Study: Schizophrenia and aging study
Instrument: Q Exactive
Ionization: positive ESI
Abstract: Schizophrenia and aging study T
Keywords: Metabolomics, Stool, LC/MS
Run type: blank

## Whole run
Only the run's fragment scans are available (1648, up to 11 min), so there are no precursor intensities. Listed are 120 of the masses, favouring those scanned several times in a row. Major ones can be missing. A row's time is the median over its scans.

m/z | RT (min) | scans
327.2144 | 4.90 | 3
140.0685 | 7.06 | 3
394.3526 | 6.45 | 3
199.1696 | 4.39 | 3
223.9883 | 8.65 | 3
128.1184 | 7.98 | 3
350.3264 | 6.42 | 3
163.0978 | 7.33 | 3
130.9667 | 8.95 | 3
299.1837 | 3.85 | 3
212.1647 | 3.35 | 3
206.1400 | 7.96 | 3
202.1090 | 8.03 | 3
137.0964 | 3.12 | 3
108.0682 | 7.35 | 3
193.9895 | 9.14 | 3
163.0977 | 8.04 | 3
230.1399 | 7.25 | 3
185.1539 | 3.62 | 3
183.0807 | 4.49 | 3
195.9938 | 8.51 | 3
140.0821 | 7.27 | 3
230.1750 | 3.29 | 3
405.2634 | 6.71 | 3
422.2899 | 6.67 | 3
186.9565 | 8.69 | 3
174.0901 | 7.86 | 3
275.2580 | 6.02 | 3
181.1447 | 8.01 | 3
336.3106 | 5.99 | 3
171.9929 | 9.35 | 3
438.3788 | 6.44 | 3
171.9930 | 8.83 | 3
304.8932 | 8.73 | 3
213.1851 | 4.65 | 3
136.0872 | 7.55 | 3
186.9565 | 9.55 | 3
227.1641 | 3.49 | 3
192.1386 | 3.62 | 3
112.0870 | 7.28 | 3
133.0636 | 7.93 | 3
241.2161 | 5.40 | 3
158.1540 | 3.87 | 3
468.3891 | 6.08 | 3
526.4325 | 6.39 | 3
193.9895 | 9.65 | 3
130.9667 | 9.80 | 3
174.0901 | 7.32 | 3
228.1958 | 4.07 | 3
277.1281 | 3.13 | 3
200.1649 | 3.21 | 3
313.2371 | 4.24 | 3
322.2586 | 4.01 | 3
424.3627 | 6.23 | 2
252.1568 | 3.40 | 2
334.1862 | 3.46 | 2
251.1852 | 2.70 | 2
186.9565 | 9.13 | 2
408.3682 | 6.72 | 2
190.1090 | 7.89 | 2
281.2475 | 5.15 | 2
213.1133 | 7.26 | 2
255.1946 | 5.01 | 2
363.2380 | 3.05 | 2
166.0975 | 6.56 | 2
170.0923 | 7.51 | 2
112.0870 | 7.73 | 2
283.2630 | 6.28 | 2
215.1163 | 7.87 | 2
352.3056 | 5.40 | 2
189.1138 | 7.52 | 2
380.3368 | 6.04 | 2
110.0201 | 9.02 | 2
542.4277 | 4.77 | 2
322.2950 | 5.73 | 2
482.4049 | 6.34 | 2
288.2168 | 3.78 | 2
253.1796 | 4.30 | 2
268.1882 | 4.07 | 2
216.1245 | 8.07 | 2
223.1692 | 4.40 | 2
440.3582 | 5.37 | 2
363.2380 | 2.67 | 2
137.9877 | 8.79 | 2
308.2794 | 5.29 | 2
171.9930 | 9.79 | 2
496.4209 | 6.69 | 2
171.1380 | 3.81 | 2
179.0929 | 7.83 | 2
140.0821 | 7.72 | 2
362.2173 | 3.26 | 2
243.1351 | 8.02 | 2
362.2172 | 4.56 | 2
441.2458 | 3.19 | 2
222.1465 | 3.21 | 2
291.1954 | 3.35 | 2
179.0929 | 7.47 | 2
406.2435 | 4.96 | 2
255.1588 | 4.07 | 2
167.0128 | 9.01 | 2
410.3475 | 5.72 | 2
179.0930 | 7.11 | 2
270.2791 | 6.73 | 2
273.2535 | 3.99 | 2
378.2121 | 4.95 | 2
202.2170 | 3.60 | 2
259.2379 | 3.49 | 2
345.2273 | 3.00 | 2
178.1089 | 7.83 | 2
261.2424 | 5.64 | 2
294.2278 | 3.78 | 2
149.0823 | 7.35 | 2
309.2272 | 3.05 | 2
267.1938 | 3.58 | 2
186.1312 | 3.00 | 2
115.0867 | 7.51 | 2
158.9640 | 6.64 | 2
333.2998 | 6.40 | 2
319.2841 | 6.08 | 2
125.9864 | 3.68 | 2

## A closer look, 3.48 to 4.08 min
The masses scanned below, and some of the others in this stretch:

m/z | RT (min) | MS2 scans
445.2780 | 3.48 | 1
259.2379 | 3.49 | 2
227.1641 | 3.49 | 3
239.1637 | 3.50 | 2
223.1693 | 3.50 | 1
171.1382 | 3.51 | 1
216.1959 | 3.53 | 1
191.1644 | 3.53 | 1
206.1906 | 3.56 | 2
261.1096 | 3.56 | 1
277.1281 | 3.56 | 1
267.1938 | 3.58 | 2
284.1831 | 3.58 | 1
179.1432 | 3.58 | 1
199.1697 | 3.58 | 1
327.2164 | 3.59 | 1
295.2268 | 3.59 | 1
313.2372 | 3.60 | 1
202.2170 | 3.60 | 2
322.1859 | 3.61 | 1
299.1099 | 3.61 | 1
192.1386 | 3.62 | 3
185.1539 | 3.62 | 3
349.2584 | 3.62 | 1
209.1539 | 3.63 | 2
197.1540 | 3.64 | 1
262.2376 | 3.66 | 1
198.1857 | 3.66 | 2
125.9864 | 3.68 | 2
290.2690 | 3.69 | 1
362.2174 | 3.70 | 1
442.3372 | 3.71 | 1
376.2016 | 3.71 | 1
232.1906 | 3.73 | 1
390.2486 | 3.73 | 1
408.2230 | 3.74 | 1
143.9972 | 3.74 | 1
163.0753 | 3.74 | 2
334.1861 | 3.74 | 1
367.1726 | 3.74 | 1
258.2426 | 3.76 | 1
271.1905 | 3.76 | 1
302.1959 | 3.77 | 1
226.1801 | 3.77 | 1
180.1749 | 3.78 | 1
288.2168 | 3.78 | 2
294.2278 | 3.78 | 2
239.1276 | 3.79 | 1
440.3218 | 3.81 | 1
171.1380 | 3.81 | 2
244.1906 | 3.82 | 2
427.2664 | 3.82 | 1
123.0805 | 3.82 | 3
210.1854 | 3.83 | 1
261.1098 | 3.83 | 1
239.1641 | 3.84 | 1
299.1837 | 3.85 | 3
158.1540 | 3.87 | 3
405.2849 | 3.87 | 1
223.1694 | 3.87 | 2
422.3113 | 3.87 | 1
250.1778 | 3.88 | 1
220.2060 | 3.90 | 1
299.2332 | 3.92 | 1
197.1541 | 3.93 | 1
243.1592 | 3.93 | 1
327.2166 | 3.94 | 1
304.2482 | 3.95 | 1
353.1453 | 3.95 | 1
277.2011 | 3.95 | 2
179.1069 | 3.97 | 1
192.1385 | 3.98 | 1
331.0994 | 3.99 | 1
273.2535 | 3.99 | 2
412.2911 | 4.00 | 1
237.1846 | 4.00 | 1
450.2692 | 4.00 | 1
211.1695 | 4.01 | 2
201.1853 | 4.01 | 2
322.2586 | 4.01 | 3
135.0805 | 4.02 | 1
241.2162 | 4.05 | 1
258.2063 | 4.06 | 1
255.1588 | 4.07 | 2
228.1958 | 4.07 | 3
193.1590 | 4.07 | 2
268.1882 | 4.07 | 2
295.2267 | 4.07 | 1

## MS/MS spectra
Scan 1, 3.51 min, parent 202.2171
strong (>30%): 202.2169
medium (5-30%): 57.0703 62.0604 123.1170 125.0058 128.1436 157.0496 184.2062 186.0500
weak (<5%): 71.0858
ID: Ion C12H28NO+, likely [M+H]+ of C12H27NO; structure open. Estimated probability 0.93.
Fragment ions: 202.2169 C12H28NO+ precursor; 184.2062 C12H26N+ (loss of H2O); 128.1436 C8H18N+ (loss of C4H10O); 71.0858 C5H11+ (loss of C7H17NO); 62.0604 C2H8NO+ (loss of C10H20); 57.0703 C4H9+ (loss of C8H19NO)

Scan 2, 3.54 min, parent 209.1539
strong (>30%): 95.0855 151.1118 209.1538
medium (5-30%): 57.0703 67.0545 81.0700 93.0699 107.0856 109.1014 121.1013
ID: The ion is C13H21O2+. Estimated probability 1.00.
Fragment ions: 209.1538 C13H21O2+ precursor; 151.1118 C10H15O+ (loss of C3H6O); 121.1013 C9H13+ (loss of C4H8O2); 109.1014 C8H13+ (loss of C5H8O2); 107.0856 C8H11+ (loss of C5H10O2); 95.0855 C7H11+ (loss of C6H10O2); 93.0699 C7H9+ (loss of C6H12O2); 81.0700 C6H9+ (loss of C7H12O2); 67.0545 C5H7+ (loss of C8H14O2); 57.0703 C4H9+ (loss of C9H12O2)

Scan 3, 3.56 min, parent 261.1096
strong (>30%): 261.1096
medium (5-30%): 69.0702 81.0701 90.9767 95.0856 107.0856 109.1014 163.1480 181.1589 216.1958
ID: Fragments with one fitting formula: 109.1014 C8H13+, 107.0856 C8H11+, 95.0856 C7H11+, 81.0701 C6H9+, 69.0702 C5H9+.

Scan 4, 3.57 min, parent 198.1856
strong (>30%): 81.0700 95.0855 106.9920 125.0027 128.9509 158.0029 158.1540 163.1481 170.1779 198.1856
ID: The ion is C12H24NO+. A better scan would help confirm this. Estimated probability 0.97.
Fragment ions: 198.1856 C12H24NO+ precursor; 163.1481 C12H19+ (loss of H2O + NH3); 158.1540 C9H20NO+ (loss of C3H4); 95.0855 C7H11+ (loss of C5H13NO); 81.0700 C6H9+ (loss of C6H15NO)

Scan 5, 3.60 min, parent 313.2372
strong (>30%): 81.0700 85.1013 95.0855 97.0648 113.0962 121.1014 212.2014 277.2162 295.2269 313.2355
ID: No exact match. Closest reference: FA 18:1;O2 ([M+H-H2O]+ 297.2424), shifted by +15.9949 (+O). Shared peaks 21, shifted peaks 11. Ion formula C18H33O4+. The formula is firmer than the structure.
Fragment ions: 313.2355 C18H33O4+ precursor; 295.2269 C18H31O3+ (loss of H2O); 277.2162 C18H29O2+ (loss of 2 H2O); 121.1014 C9H13+ (loss of C9H20O4); 113.0962 C7H13O+; 97.0648 C6H9O+; 95.0855 C7H11+; 85.1013 C6H13+; 81.0700 C6H9+

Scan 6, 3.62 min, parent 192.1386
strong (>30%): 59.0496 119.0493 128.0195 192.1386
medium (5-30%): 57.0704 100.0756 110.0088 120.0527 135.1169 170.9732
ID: Ion formula probably C12H18NO+. Estimated probability 0.64.
Fragment ions: 192.1386 C12H18NO+ precursor; 135.1169 C10H15+ (loss of C2H3NO); 119.0493 C8H7O+ (loss of C4H11N); 100.0756 C5H10NO+ (loss of C7H8); 59.0496 C3H7O+ (loss of C9H11N); 57.0704 C4H9+ (loss of C8H9NO)

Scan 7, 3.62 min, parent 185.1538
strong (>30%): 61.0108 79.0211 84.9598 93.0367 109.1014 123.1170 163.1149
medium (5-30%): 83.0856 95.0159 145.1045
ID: Ion C11H21O2+, likely [M+H]+ of C11H20O2; structure open. Much of the strong signal is not assigned to this ion.

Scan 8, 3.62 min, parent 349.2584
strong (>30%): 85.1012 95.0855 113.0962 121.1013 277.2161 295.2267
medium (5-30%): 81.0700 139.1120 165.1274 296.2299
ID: Ion C18H37O6+, likely [M+H]+ of C18H36O6; structure open. Estimated probability 0.98.
Structure candidates for C18H36O6 [M+H]+, most likely first: 9,10,12,13-Tetrahydroxyoctadecanoic acid, CCCCCC(O)C(O)CC(O)C(O)CCCCCCCC(=O)O, p=0.34; Tetrasclerol E, CCCC(O)C(O)CCC(O)C(O)CCCCCCCCC(=O)O, p=0.06; not listed, p=0.60
Fragment ions: 295.2267 C18H31O3+ (loss of 3 H2O); 277.2161 C18H29O2+; 165.1274 C11H17O+; 139.1120 C9H15O+; 121.1013 C9H13+; 113.0962 C7H13O+; 95.0855 C7H11+; 85.1012 C6H13+; 81.0700 C6H9+

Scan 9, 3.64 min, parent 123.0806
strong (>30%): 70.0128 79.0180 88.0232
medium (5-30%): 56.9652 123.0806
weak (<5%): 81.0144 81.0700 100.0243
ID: Ion C8H11O+, likely [M+H]+ of C8H10O; structure open. Estimated probability 0.99.
Fragment ions: 123.0806 C8H11O+ precursor; 79.0180 C5H3O+ (loss of C3H8)

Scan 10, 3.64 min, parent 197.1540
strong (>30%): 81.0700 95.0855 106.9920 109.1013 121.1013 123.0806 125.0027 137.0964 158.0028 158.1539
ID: The ion is C12H21O2+. Estimated probability 1.00.
Fragment ions: 137.0964 C9H13O+ (loss of C3H8O); 123.0806 C8H11O+ (loss of C4H10O); 121.1013 C9H13+ (loss of C3H8O2); 109.1013 C8H13+ (loss of C4H8O2); 95.0855 C7H11+ (loss of C5H10O2); 81.0700 C6H9+ (loss of C6H12O2)

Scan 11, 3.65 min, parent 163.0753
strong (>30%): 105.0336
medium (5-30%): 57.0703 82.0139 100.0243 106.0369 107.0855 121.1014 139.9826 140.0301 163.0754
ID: The ion is C10H11O2+. Estimated probability 0.94.
Structure candidates, most likely first: 3-hydroxypropyl benzoate, O=C(OCCCO)c1ccccc1 as [M+H-H2O]+, p=0.05; Benzoylacetone, CC(=O)CC(=O)c1ccccc1 as [M+H]+, p=0.05; Allyl benzoate, C=CCOC(=O)c1ccccc1 as [M+H]+, p=0.04; not listed, p=0.86
Fragment ions: 163.0754 C10H11O2+ precursor; 107.0855 C8H11+ (loss of C2O2); 105.0336 C7H5O+ (loss of C3H6O)

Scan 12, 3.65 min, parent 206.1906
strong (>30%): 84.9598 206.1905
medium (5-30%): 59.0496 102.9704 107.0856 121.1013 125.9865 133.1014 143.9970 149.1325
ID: Ion formula probably C14H24N+. This spectrum alone may not be enough to confirm it. Much of the strong signal is not assigned to this ion.

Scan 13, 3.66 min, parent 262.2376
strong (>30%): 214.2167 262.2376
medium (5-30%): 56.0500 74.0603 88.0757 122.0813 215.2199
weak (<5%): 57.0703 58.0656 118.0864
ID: The ion is C14H32NO3+. Estimated probability 0.98.
Fragment ions: 262.2376 C14H32NO3+ precursor; 214.2167 C13H28NO+ (loss of CH4O2); 122.0813 C4H12NO3+ (loss of C10H20); 118.0864 C5H12NO2+ (loss of C9H20O); 88.0757 C4H10NO+ (loss of C10H22O2); 74.0603 C3H8NO+ (loss of C11H24O2); 58.0656 C3H8N+; 57.0703 C4H9+; 56.0500 C3H6N+

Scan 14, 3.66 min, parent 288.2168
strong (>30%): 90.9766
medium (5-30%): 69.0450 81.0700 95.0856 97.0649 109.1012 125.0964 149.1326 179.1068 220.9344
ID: Ion C15H30NO4+, likely [M+NH4]+ of C15H26O4; structure open. Estimated probability 0.83.
Fragment ions: 149.1326 C11H17+; 125.0964 C8H13O+ (loss of C7H17NO3); 109.1012 C8H13+ (loss of C7H17NO4); 97.0649 C6H9O+ (loss of C9H21NO3); 95.0856 C7H11+ (loss of C8H19NO4); 81.0700 C6H9+

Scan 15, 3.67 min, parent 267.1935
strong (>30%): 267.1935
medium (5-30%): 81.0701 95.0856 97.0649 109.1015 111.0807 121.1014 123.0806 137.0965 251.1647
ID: Ion formula probably C14H28NaO3+. Another ion of the same compound would help confirm this. Estimated probability 0.88.
Fragment ions: 267.1935 C14H28NaO3+ precursor; 137.0965 C9H13O+; 123.0806 C8H11O+; 121.1014 C9H13+; 111.0807 C7H11O+; 109.1015 C8H13+; 97.0649 C6H9O+; 95.0856 C7H11+; 81.0701 C6H9+

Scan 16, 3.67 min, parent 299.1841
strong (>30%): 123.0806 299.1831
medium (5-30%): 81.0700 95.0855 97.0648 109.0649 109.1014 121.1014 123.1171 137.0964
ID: Fragments with one fitting formula: 137.0964 C9H13O+, 123.1171 C9H15+, 123.0806 C8H11O+, 121.1014 C9H13+, 109.1014 C8H13+, 109.0649 C7H9O+, 97.0648 C6H9O+, 95.0855 C7H11+, 81.0700 C6H9+.

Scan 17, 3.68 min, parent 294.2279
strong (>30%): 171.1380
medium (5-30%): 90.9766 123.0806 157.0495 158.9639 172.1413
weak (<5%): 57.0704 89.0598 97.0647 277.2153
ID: The ion is C14H32NO5+. Much of the strong signal is not assigned to this ion.

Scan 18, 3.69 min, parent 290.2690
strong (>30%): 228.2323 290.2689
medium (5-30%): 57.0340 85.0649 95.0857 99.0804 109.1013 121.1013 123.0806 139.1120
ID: Ion formula probably C16H36NO3+. Estimated probability 0.76.
Fragment ions: 290.2689 C16H36NO3+ precursor; 228.2323 C14H30NO+ (loss of C2H6O2); 139.1120 C9H15O+; 123.0806 C8H11O+; 121.1013 C9H13+; 109.1013 C8H13+; 99.0804 C6H11O+; 95.0857 C7H11+; 85.0649 C5H9O+; 57.0340 C3H5O+

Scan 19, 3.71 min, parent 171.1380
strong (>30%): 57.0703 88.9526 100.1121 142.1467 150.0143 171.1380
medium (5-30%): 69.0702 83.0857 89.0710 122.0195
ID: Ion C10H19O2+, likely [M+H]+ of C10H18O2; structure open. Much of the strong signal is not assigned to this ion.

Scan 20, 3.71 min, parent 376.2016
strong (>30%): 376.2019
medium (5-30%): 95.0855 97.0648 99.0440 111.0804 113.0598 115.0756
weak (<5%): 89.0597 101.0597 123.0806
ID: Fragments with one fitting formula: 123.0806 C8H11O+, 115.0756 C6H11O2+, 113.0598 C6H9O2+, 111.0804 C7H11O+, 101.0597 C5H9O2+, 99.0440 C5H7O2+, 97.0648 C6H9O+, 95.0855 C7H11+, 89.0597 C4H9O2+. Commonly read as 89.0597 (polyethylene glycol unit), though other structures fit.

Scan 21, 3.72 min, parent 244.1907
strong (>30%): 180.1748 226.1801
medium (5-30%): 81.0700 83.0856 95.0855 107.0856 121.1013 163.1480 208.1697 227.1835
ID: Ion C13H26NO3+, likely [M+H]+ of C13H25NO3; structure open. Estimated probability 0.98.
Structure candidates for C13H25NO3 [M+H]+, most likely first: 13-amino-13-oxotridecanoic acid, NC(=O)CCCCCCCCCCCC(=O)O (in silico), p=0.21; not listed, p=0.79
Fragment ions: 226.1801 C13H24NO2+ (loss of H2O); 208.1697 C13H22NO+ (loss of 2 H2O); 180.1748 C12H22N+ (loss of CH2O2 + H2O); 163.1480 C12H19+; 121.1013 C9H13+; 107.0856 C8H11+; 95.0855 C7H11+ (loss of C6H15NO3); 83.0856 C6H11+ (loss of C7H15NO3); 81.0700 C6H9+ (loss of C7H17NO3)

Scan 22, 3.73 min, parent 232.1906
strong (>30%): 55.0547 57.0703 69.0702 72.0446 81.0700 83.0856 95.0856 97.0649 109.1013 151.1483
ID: The ion is C12H26NO3+. Estimated probability 0.91.
Fragment ions: 151.1483 C11H19+; 109.1013 C8H13+; 97.0649 C6H9O+; 95.0856 C7H11+; 83.0856 C6H11+ (loss of C6H15NO3); 81.0700 C6H9+; 72.0446 C3H6NO+ (loss of C9H20O2); 69.0702 C5H9+ (loss of C7H17NO3); 57.0703 C4H9+ (loss of C8H17NO3); 55.0547 C4H7+ (loss of C8H19NO3)

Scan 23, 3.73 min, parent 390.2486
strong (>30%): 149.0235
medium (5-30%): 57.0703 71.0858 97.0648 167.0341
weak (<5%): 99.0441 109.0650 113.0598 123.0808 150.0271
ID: Ion formula probably C19H36NO7+. This spectrum alone may not be enough to confirm it. Estimated probability 0.65.
Fragment ions: 167.0341 C8H7O4+; 149.0235 C8H5O3+; 113.0598 C6H9O2+; 97.0648 C6H9O+; 71.0858 C5H11+; 57.0703 C4H9+

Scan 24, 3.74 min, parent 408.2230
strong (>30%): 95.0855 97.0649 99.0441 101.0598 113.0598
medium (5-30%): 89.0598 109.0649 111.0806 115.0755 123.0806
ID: Ion C18H34NO9+, likely [M+NH4]+ of C18H30O9; structure open. Estimated probability 0.96.
Fragment ions: 123.0806 C8H11O+; 115.0755 C6H11O2+; 113.0598 C6H9O2+; 111.0806 C7H11O+; 109.0649 C7H9O+; 101.0598 C5H9O2+; 99.0441 C5H7O2+; 97.0649 C6H9O+; 95.0855 C7H11+; 89.0598 C4H9O2+

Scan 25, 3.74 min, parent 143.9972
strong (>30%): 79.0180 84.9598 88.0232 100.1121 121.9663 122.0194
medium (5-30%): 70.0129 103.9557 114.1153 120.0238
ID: Fragments with one fitting formula: 79.0180 C5H3O+.

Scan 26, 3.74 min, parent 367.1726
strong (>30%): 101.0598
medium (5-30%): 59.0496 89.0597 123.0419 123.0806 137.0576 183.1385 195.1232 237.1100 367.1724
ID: Ion C17H28NaO7+, likely [M+Na]+ of C17H28O7; structure open. Another ion of the same compound would help confirm this. Estimated probability 0.84.
Fragment ions: 367.1724 C17H28NaO7+ precursor; 237.1100 C11H18NaO4+ (loss of C6H10O3); 195.1232 C8H19O5+ (loss of C9H9NaO2); 183.1385 C11H19O2+ (loss of C6H9NaO5); 137.0576 C6H10NaO2+; 123.0806 C8H11O+; 123.0419 C5H8NaO2+; 101.0598 C5H9O2+; 89.0597 C4H9O2+; 59.0496 C3H7O+

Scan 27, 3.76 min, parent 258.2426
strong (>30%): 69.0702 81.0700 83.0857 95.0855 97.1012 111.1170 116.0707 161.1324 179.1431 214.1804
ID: The ion is C15H32NO2+. Estimated probability 1.00.
Fragment ions: 214.1804 C12H24NO2+ (loss of C3H8); 111.1170 C8H15+ (loss of C7H17NO2); 97.1012 C7H13+ (loss of C8H19NO2); 95.0855 C7H11+; 83.0857 C6H11+ (loss of C9H21NO2); 81.0700 C6H9+; 69.0702 C5H9+ (loss of C10H23NO2)

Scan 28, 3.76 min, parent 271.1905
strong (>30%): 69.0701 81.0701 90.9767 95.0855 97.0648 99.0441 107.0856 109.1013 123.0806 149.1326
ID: Elutes with scan 14, and the two masses fit one molecule, C15H26O4, as [M+NH4]+ there and [M+H]+ here. So this ion is probably C15H27O4+.
Fragment ions: 149.1326 C11H17+ (loss of C4H10O4); 123.0806 C8H11O+ (loss of C7H16O3); 109.1013 C8H13+ (loss of C7H14O4); 107.0856 C8H11+ (loss of C7H16O4); 99.0441 C5H7O2+ (loss of C10H20O2); 97.0648 C6H9O+ (loss of C9H18O3); 95.0855 C7H11+ (loss of C8H16O4); 81.0701 C6H9+ (loss of C9H18O4); 69.0701 C5H9+

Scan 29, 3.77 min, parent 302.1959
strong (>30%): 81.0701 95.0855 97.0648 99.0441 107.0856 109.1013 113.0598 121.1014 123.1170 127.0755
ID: Ion C15H28NO5+, likely [M+NH4]+ of C15H24O5; structure open. Estimated probability 0.89.
Fragment ions: 127.0755 C7H11O2+ (loss of C8H17NO3); 123.1170 C9H15+ (loss of C6H13NO5); 121.1014 C9H13+ (loss of C6H15NO5); 113.0598 C6H9O2+ (loss of C9H19NO3); 109.1013 C8H13+ (loss of C7H15NO5); 107.0856 C8H11+ (loss of C7H17NO5); 99.0441 C5H7O2+; 97.0648 C6H9O+; 95.0855 C7H11+; 81.0701 C6H9+

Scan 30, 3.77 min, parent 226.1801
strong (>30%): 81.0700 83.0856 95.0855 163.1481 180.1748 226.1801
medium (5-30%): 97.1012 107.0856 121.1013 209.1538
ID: Elutes with scan 21, and the two masses fit one molecule, C13H25NO3, as [M+H]+ there and [M+H-H2O]+ here. The ion is then C13H24NO2+.
Fragment ions: 226.1801 C13H24NO2+ precursor; 180.1748 C12H22N+ (loss of CH2O2); 163.1481 C12H19+ (loss of CH5NO2); 121.1013 C9H13+ (loss of C4H11NO2); 107.0856 C8H11+ (loss of C5H13NO2); 97.1012 C7H13+ (loss of C6H11NO2); 95.0855 C7H11+ (loss of C6H13NO2); 83.0856 C6H11+ (loss of C7H13NO2); 81.0700 C6H9+ (loss of C7H15NO2)

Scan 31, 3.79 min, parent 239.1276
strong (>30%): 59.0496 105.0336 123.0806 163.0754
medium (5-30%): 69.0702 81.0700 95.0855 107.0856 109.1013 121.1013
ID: Ion C13H19O4+, likely [M+H]+ of C13H18O4; structure open. Estimated probability 0.91.
Fragment ions: 163.0754 C10H11O2+ (loss of C3H8O2); 123.0806 C8H11O+ (loss of C5H8O3); 121.1013 C9H13+ (loss of C4H6O4); 109.1013 C8H13+ (loss of C5H6O4); 107.0856 C8H11+ (loss of C5H8O4); 105.0336 C7H5O+ (loss of C6H14O3); 95.0855 C7H11+ (loss of C6H8O4); 81.0700 C6H9+ (loss of C7H10O4); 69.0702 C5H9+ (loss of C8H10O4); 59.0496 C3H7O+ (loss of C10H12O3)

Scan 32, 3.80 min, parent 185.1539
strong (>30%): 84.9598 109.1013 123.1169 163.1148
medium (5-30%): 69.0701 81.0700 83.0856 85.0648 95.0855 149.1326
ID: Ion C11H21O2+, likely [M+H]+ of C11H20O2; structure open. Estimated probability 0.82.
Fragment ions: 149.1326 C11H17+ (loss of 2 H2O); 123.1169 C9H15+ (loss of C2H6O2); 109.1013 C8H13+ (loss of C3H8O2); 95.0855 C7H11+ (loss of C4H10O2); 85.0648 C5H9O+ (loss of C6H12O); 83.0856 C6H11+ (loss of C5H10O2); 81.0700 C6H9+ (loss of C5H12O2); 69.0701 C5H9+ (loss of C6H12O2)

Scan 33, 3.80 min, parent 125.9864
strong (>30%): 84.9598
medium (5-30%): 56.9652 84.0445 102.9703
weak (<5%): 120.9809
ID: Reads as calcium adduct ion (CaC3H4NO2+). Estimated probability 0.65.

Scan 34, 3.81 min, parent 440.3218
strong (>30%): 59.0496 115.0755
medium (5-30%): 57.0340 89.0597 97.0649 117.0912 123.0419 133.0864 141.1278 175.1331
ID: Ion C21H46NO8+, likely [M+NH4]+ of C21H42O8; structure open. Estimated probability 0.95.
Structure candidates for C21H42O8 [M+NH4]+, most likely first: CC(O)COC(C)COC(C)COC(C)COC(C)COC(C)COCC1CO1 (in silico), p=0.10; CC(=O)COC(C)COC(C)COC(C)COC(C)COC(C)COC(C)CO (in silico), p=0.03; not listed, p=0.87
Fragment ions: 175.1331 C9H19O3+; 141.1278 C9H17O+; 133.0864 C6H13O3+; 117.0912 C6H13O2+; 115.0755 C6H11O2+; 97.0649 C6H9O+; 89.0597 C4H9O2+; 59.0496 C3H7O+; 57.0340 C3H5O+

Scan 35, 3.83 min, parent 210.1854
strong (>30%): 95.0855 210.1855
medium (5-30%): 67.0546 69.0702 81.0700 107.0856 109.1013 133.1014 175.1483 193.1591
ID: The ion is C13H24NO+. Estimated probability 0.98.
Fragment ions: 210.1855 C13H24NO+ precursor; 193.1591 C13H21O+ (loss of NH3); 175.1483 C13H19+ (loss of H2O + NH3); 133.1014 C10H13+; 109.1013 C8H13+ (loss of C5H11NO); 107.0856 C8H11+ (loss of C5H13NO); 95.0855 C7H11+ (loss of C6H13NO); 81.0700 C6H9+ (loss of C7H15NO); 69.0702 C5H9+ (loss of C8H15NO); 67.0546 C5H7+ (loss of C8H17NO)

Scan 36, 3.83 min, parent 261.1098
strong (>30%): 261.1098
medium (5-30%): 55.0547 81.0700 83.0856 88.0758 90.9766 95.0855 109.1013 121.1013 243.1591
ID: Comes out with scan 31, and the two masses fit one molecule, C13H18O4, as [M+H]+ there and [M+Na]+ here. So this ion is probably C13H18NaO4+.
Fragment ions: 261.1098 C13H18NaO4+ precursor; 121.1013 C9H13+ (loss of C4H5NaO4); 109.1013 C8H13+ (loss of C5H5NaO4); 95.0855 C7H11+ (loss of C6H7NaO4); 83.0856 C6H11+ (loss of C7H7NaO4); 81.0700 C6H9+ (loss of C7H9NaO4); 55.0547 C4H7+

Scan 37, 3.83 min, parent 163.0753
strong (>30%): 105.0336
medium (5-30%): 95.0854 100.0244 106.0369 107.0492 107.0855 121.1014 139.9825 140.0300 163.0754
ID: Ion C10H11O2+, likely [M+H]+ of C10H10O2; structure open. Estimated probability 0.95.
Structure candidates for C10H10O2 [M+H]+, most likely first: Allyl benzoate, C=CCOC(=O)c1ccccc1, p=0.18; Benzoylacetone, CC(=O)CC(=O)c1ccccc1, p=0.18; cyclopropyl benzoate, O=C(OC1CC1)c1ccccc1, p=0.12; not listed, p=0.52
Fragment ions: 163.0754 C10H11O2+ precursor; 107.0855 C8H11+ (loss of C2O2); 107.0492 C7H7O+ (loss of C3H4O); 105.0336 C7H5O+ (loss of C3H6O)

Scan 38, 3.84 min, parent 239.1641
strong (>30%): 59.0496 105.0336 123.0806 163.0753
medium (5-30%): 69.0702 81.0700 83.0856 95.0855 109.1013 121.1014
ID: Ion formula probably C14H23O3+. Estimated probability 0.59.
Fragment ions: 123.0806 C8H11O+ (loss of C6H12O2); 121.1014 C9H13+ (loss of C5H10O3); 109.1013 C8H13+ (loss of C6H10O3); 105.0336 C7H5O+; 95.0855 C7H11+ (loss of C7H12O3); 83.0856 C6H11+ (loss of C8H12O3); 81.0700 C6H9+ (loss of C8H14O3); 69.0702 C5H9+ (loss of C9H14O3); 59.0496 C3H7O+ (loss of C11H16O2)

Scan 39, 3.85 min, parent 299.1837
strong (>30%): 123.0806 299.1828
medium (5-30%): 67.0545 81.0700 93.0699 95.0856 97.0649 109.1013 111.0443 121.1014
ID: Ion formula probably C14H28NaO5+. Another ion of the same compound would help confirm this. Estimated probability 0.88.
Fragment ions: 299.1828 C14H28NaO5+ precursor; 123.0806 C8H11O+; 121.1014 C9H13+; 111.0443 C6H7O2+; 109.1013 C8H13+; 97.0649 C6H9O+; 95.0856 C7H11+; 93.0699 C7H9+; 81.0700 C6H9+; 67.0545 C5H7+

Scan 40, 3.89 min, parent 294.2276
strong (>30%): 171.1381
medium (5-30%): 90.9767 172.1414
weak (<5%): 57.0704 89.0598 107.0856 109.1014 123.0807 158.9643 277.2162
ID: Ion C14H32NO5+, likely [M+NH4]+ of C14H28O5; structure open. Much of the strong signal is not assigned to this ion.

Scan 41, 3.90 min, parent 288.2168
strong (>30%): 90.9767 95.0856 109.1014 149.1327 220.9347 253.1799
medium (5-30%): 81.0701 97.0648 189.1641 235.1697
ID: Ion C15H30NO4+, likely [M+NH4]+ of C15H26O4; structure open. Estimated probability 0.85.
Fragment ions: 253.1799 C15H25O3+ (loss of H2O + NH3); 235.1697 C15H23O2+ (loss of 2 H2O + NH3); 189.1641 C14H21+; 149.1327 C11H17+; 109.1014 C8H13+ (loss of C7H17NO4); 97.0648 C6H9O+ (loss of C9H21NO3); 95.0856 C7H11+ (loss of C8H19NO4); 81.0701 C6H9+

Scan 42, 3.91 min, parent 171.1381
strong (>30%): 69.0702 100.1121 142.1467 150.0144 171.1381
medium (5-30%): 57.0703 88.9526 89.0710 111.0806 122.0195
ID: Ion C10H19O2+, likely [M+H]+ of C10H18O2; structure open. Much of the strong signal is not assigned to this ion.

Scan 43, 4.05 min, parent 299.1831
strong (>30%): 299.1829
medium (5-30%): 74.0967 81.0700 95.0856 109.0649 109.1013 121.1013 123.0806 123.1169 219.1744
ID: Comes out with scan 40, and together they fit one molecule, C14H28O5, as [M+NH4]+ there and [M+Na]+ here. So this ion is probably C14H28NaO5+.
Fragment ions: 299.1829 C14H28NaO5+ precursor; 123.1169 C9H15+; 123.0806 C8H11O+; 121.1013 C9H13+; 109.1013 C8H13+; 109.0649 C7H9O+; 95.0856 C7H11+; 81.0700 C6H9+

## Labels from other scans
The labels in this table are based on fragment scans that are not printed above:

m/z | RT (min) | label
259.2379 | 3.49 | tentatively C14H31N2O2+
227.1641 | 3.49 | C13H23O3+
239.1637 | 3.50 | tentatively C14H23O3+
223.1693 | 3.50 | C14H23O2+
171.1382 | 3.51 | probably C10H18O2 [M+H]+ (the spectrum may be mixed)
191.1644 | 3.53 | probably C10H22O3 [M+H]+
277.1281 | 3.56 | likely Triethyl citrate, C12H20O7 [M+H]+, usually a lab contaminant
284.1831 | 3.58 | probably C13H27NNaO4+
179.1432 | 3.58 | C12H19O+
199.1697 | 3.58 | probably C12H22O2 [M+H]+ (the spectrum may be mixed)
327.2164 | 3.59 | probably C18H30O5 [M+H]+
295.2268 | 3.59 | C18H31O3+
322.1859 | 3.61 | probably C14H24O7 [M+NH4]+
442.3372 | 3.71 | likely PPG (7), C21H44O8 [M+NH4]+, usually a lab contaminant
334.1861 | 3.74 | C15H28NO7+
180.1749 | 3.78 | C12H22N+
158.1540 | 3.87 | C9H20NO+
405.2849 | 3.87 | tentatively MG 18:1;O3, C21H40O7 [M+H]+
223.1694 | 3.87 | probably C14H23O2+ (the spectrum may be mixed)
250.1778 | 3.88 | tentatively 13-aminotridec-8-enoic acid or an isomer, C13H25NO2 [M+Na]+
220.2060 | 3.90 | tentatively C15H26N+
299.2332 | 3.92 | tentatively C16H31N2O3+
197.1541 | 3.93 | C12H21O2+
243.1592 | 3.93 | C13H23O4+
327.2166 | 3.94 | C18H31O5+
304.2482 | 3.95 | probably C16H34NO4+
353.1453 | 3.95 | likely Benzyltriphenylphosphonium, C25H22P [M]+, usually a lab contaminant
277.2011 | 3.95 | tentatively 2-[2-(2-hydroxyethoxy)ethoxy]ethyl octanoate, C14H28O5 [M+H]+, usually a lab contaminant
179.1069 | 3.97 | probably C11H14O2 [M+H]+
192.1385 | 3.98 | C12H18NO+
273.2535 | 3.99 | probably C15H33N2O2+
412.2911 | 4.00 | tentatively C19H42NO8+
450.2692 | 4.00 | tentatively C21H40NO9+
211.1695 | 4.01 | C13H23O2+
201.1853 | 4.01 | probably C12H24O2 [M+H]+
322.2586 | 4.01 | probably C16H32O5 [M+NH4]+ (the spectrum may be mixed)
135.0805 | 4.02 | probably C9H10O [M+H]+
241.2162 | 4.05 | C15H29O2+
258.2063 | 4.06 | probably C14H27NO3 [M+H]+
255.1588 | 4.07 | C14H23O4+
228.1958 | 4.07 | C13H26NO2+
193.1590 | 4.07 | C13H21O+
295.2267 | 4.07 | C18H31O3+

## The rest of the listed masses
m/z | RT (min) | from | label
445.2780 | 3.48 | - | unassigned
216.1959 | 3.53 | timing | probably [M+NH4]+ of the molecule that gives 199.1697 (C12H22O2)
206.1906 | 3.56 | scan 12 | tentatively C14H24N+ (the spectrum may be mixed)
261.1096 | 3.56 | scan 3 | unassigned
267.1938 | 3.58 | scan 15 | tentatively C14H28NaO3+
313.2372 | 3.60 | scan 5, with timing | probably [M+H-2H2O]+ of the molecule that gives 349.2584 (C18H36O6)
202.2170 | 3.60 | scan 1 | probably C12H27NO [M+H]+
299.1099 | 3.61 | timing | probably [M+Na]+ of the molecule that gives 277.1281 (likely Triethyl citrate), usually a lab contaminant
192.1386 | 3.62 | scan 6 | tentatively C12H18NO+
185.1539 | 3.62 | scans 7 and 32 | probably C11H20O2 [M+H]+ (the spectrum may be mixed)
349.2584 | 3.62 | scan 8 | probably C18H36O6 [M+H]+
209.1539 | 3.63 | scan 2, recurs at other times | C13H21O2+ (perhaps background, or a peak's tail)
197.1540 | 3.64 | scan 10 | C12H21O2+
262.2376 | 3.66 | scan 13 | C14H32NO3+
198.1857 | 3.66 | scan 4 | probably C12H24NO+
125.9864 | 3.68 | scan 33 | probably a calcium adduct ion
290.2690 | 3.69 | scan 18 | tentatively C16H36NO3+
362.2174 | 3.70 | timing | probably [M+NH4]+ of the molecule that gives 367.1726 (C17H28O7)
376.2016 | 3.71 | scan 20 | unassigned
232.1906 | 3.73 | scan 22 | C12H26NO3+
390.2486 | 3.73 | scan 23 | tentatively C19H36NO7+
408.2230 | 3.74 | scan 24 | probably C18H30O9 [M+NH4]+
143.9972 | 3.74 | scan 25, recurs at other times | unassigned (perhaps background, or a peak's tail)
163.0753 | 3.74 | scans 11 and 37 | probably C10H10O2 [M+H]+
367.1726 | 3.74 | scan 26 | probably C17H28O7 [M+Na]+
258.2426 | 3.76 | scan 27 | C15H32NO2+
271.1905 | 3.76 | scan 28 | probably C15H26O4 [M+H]+
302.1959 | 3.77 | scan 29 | probably C15H24O5 [M+NH4]+
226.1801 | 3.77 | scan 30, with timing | probably [M+H-H2O]+ of the molecule that gives 244.1906 (C13H25NO3)
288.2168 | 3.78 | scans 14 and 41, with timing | probably [M+NH4]+ of the molecule that gives 271.1905 (C15H26O4)
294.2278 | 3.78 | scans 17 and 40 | probably C14H28O5 [M+NH4]+ (the spectrum may be mixed)
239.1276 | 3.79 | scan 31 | probably C13H18O4 [M+H]+
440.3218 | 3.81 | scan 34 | probably C21H42O8 [M+NH4]+
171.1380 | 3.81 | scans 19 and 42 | probably C10H18O2 [M+H]+ (the spectrum may be mixed)
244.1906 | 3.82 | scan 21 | probably C13H25NO3 [M+H]+
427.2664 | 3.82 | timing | probably [M+Na]+ of the molecule that gives 405.2849 (tentatively MG 18:1;O3)
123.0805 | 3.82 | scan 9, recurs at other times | probably C8H10O [M+H]+ (perhaps background, or a peak's tail)
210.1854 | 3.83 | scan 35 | C13H24NO+
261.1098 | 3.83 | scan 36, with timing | probably [M+Na]+ of the molecule that gives 239.1276 (C13H18O4)
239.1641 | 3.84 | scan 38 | tentatively C14H23O3+
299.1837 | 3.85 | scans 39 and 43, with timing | probably [M+Na]+ of the molecule that gives 294.2278 (C14H28O5)
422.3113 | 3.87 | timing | probably [M+NH4]+ of the molecule that gives 405.2849 (tentatively MG 18:1;O3)
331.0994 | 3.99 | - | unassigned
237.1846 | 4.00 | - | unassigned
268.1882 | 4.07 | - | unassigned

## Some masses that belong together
- At 3.56 min, 2 masses probably come from one molecule, likely Triethyl citrate (C12H20O7), usually a lab contaminant: 277.1281 [M+H]+ and 299.1099 [M+Na]+.
- At 3.58 min, 2 masses probably come from one molecule, C12H22O2: 199.1697 [M+H]+ and 216.1959 [M+NH4]+.
- At 3.62 min, 2 masses probably come from one molecule, C18H36O6: 349.2584 [M+H]+ and 313.2372 [M+H-2H2O]+.
- At 3.74 min, 2 masses probably come from one molecule, C17H28O7: 367.1726 [M+Na]+ and 362.2174 [M+NH4]+.
- At 3.76 min, 2 masses probably come from one molecule, C15H26O4: 271.1905 [M+H]+ and 288.2168 [M+NH4]+.
- At 3.78 min, 2 masses probably come from one molecule, C14H28O5: 294.2278 [M+NH4]+ and 299.1837 [M+Na]+.
- At 3.79 min, 2 masses probably come from one molecule, C13H18O4: 239.1276 [M+H]+ and 261.1098 [M+Na]+.
- At 3.82 min, 2 masses probably come from one molecule, C13H25NO3: 244.1906 [M+H]+ and 226.1801 [M+H-H2O]+.
- At 3.87 min, 3 masses probably come from one molecule, tentatively MG 18:1;O3 (C21H40O7): 405.2849 [M+H]+, 427.2664 [M+Na]+ and 422.3113 [M+NH4]+.